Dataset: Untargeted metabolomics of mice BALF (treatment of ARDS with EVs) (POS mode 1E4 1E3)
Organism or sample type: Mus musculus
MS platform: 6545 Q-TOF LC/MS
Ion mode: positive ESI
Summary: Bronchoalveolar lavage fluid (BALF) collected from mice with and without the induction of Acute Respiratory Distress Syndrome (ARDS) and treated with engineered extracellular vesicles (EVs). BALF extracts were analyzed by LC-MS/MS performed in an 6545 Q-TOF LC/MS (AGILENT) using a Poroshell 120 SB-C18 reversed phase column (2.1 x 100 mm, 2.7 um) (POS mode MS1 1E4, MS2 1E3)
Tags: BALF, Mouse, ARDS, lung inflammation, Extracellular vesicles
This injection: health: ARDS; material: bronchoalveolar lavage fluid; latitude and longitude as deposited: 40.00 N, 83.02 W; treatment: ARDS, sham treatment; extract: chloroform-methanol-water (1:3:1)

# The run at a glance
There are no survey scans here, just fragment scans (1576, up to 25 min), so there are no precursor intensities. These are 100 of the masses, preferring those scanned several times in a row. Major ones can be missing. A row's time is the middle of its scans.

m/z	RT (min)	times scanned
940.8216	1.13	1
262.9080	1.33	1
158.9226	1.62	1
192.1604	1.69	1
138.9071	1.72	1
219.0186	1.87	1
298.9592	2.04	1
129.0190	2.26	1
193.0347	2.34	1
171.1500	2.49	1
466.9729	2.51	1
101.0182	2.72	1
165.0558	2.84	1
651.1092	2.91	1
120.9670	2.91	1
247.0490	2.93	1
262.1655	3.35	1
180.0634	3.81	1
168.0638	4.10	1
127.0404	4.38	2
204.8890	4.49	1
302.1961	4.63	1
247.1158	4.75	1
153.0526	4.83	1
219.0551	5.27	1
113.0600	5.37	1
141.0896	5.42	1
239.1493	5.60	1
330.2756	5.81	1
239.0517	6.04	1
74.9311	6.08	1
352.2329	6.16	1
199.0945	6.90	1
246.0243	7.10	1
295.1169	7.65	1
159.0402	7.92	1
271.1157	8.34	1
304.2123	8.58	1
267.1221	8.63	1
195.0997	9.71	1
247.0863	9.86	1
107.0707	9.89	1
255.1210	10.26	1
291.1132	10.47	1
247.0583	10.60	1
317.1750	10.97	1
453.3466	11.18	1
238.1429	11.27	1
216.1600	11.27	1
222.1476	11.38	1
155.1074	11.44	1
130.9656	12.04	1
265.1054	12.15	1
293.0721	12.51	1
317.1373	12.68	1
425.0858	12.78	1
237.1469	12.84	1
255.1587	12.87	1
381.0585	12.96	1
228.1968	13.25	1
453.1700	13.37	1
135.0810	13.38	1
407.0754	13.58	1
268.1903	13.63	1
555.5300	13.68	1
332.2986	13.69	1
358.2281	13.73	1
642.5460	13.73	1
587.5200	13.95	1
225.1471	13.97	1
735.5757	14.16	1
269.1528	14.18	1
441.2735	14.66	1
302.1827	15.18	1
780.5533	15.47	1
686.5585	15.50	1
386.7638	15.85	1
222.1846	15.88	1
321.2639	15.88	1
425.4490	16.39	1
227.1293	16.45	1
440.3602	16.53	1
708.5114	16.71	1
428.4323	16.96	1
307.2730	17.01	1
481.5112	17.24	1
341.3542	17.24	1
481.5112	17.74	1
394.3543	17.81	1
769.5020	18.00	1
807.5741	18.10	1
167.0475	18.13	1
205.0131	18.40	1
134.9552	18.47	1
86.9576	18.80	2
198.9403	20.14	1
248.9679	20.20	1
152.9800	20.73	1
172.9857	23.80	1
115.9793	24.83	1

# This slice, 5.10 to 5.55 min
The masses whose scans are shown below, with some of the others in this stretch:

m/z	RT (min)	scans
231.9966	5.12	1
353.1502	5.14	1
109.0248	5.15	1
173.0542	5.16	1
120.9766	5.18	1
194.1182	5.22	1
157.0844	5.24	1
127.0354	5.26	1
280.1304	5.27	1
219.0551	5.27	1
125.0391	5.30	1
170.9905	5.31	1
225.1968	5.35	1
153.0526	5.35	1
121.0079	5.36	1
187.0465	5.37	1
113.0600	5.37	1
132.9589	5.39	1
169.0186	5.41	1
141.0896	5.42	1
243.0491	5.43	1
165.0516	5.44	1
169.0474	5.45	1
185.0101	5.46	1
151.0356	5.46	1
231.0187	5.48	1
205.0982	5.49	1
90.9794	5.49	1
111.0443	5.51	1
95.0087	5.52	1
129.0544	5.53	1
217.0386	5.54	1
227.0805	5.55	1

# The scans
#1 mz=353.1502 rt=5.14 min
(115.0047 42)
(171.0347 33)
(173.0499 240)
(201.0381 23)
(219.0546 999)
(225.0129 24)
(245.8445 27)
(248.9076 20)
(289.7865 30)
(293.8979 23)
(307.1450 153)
Neutral losses: CH2O2 to 307.1450. Ranked ion formulas (unconfirmed): C12H25N4O6S+, score 0.11.

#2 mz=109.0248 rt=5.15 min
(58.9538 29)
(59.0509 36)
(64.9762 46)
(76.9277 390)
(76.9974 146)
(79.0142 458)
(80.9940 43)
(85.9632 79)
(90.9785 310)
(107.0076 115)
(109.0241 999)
Neutral losses: CH2O to 79.0142, CH4O to 76.9974.

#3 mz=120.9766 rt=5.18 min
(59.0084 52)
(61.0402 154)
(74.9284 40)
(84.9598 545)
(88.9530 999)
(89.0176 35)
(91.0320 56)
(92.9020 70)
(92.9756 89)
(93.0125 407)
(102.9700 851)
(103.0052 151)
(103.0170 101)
Reads as inorganic or metal-containing ion.

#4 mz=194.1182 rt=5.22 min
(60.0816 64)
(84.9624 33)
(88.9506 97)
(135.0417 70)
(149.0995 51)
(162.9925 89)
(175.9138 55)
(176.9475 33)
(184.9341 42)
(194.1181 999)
Ion C11H16NO2+, likely [M+H]+ of C11H15NO2; structure open.

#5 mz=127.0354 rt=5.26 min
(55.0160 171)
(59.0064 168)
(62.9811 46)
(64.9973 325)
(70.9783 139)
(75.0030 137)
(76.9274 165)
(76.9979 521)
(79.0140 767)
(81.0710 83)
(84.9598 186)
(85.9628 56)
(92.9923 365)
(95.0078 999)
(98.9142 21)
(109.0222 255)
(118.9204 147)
Likely magnesium adduct ion: MgC3H7N2O2+.

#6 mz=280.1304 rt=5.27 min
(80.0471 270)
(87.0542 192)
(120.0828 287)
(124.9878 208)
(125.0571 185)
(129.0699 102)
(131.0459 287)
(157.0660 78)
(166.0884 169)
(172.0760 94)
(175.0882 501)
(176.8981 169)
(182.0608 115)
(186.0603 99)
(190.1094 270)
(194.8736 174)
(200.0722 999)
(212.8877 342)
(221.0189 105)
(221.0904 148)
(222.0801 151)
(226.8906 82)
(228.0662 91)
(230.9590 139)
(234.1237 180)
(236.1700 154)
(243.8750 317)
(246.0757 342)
Ion formula C13H18N3O4+; adduct and structure open.

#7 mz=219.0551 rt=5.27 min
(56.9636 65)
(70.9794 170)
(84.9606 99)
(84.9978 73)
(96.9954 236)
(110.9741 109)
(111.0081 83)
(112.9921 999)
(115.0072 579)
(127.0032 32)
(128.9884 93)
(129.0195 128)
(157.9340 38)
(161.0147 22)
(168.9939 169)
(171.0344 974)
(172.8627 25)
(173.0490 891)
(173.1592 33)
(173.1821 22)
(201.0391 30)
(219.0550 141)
Likely calcium adduct ion: CaC7H15O5+.

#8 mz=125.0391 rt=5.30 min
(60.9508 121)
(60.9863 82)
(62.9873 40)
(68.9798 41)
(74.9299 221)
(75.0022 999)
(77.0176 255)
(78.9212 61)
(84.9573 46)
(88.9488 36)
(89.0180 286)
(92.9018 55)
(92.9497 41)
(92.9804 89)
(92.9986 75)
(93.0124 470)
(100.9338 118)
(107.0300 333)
Likely aluminium adduct ion: AlC2H10O4+.

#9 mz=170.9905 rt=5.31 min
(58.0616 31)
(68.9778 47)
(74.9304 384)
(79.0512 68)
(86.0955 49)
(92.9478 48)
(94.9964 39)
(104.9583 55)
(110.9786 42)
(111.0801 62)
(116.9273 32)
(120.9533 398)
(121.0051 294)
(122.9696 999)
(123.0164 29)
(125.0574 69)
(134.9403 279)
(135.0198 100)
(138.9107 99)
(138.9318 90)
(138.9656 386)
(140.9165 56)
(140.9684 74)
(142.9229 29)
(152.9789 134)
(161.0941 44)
Reads as inorganic or metal-containing ion.

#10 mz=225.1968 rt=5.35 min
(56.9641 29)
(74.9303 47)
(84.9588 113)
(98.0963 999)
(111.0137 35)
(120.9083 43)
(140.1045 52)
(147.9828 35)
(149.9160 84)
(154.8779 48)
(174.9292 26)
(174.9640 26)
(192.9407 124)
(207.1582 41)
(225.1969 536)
Tentative composition C13H25N2O+.
Fragment ions:
225.1969 precursor
98.0963 C6H12N+

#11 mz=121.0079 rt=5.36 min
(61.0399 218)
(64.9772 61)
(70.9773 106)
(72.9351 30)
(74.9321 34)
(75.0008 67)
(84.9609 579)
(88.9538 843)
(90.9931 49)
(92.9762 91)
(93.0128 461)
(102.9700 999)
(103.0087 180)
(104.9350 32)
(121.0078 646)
Reads as inorganic or metal-containing ion.

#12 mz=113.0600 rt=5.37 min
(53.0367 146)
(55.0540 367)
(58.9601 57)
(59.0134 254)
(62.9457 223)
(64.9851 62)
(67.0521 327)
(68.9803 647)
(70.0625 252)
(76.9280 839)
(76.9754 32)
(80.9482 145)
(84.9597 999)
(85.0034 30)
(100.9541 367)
Ion C6H9O2+, likely [M+H]+ of C6H8O2; structure open. Some main peaks are unassigned, so the spectrum may be mixed.

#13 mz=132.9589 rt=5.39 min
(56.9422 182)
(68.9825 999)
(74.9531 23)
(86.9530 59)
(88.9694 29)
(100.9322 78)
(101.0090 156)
Reads as inorganic or metal-containing ion.

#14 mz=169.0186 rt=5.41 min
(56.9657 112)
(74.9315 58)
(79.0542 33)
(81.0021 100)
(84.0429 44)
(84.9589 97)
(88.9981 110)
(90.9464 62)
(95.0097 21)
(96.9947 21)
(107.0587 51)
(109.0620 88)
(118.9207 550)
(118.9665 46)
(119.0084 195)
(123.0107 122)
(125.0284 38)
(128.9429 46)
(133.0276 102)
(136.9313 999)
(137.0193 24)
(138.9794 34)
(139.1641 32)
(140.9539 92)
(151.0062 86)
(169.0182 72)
Likely calcium adduct ion: CaC3H12NO2Cl+.

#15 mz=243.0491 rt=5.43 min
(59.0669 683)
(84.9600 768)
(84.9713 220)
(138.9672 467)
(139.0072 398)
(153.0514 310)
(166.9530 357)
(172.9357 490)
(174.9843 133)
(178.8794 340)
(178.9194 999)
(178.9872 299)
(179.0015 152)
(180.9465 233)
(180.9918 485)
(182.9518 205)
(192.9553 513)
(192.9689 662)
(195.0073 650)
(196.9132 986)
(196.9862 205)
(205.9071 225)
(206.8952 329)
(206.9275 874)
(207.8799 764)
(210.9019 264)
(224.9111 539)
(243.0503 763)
Reads as inorganic or metal-containing ion.

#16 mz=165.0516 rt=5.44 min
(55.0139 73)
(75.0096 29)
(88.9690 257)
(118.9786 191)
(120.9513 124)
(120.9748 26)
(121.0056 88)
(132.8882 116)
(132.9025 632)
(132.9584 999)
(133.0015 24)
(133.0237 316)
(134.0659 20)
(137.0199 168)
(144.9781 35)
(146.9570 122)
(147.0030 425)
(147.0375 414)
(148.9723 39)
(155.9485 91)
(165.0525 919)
Neutral losses: C2H4 to 137.0199, CH4O to 133.0237.

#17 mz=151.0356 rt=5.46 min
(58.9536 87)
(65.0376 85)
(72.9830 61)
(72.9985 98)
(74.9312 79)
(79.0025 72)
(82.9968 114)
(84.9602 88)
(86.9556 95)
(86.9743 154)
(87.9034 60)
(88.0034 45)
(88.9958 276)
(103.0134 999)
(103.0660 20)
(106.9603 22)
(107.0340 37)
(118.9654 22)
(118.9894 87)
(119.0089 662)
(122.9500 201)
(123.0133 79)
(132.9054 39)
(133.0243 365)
Neutral losses: H2O to 133.0243, CH4O to 119.0089.

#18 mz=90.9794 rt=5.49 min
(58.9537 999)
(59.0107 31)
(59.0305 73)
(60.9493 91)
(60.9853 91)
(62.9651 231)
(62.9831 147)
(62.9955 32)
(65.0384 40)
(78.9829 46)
Reads as inorganic or metal-containing ion.

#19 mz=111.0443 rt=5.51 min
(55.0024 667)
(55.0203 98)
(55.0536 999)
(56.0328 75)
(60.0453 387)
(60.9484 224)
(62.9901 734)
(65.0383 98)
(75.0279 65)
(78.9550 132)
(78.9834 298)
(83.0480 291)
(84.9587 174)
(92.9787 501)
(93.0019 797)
Tentative composition C6H7O2+. Some main peaks are unassigned, so the spectrum may be mixed.

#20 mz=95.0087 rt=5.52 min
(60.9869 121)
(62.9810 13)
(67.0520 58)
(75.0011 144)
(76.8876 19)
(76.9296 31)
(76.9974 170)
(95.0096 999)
Neutral losses: H2O to 76.9974, HF to 75.0011.

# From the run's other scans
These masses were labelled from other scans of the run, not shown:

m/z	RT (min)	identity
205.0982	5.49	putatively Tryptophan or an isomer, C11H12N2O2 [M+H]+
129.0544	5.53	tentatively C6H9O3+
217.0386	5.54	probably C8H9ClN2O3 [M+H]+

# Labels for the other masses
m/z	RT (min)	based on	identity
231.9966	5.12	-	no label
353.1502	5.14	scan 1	no label
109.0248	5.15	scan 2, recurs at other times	no label (perhaps background, or a peak's tail)
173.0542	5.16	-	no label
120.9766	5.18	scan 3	probably an inorganic or metal-containing ion
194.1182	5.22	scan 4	probably C11H15NO2 [M+H]+
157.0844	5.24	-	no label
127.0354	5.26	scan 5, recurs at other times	probably a magnesium adduct ion (perhaps background, or a peak's tail)
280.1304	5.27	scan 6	probably C13H18N3O4+
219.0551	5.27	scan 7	probably a calcium adduct ion
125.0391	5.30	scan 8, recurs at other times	probably an aluminium adduct ion (perhaps background, or a peak's tail)
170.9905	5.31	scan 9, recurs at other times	probably an inorganic or metal-containing ion (perhaps background, or a peak's tail)
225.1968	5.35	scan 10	tentatively C13H25N2O+
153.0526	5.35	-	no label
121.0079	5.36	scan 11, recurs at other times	probably an inorganic or metal-containing ion (perhaps background, or a peak's tail)
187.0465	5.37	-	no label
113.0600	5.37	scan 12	probably C6H8O2 [M+H]+ (the spectrum may be mixed)
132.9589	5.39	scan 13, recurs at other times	probably an inorganic or metal-containing ion (perhaps background, or a peak's tail)
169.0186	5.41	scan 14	probably a calcium adduct ion
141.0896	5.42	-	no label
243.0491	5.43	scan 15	probably an inorganic or metal-containing ion
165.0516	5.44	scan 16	no label
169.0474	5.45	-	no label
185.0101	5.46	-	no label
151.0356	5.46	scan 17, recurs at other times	no label (perhaps background, or a peak's tail)
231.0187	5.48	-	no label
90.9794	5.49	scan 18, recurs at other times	probably an inorganic or metal-containing ion (perhaps background, or a peak's tail)
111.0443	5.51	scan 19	tentatively C6H7O2+ (the spectrum may be mixed)
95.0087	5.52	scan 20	no label
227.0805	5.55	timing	probably [M+Na]+ of the molecule that gives 205.0982 (putatively Tryptophan or an isomer)

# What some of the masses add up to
- At 5.49 min, 2 masses probably come from one molecule, putatively Tryptophan or an isomer (C11H12N2O2): 205.0982 [M+H]+ and 227.0805 [M+Na]+.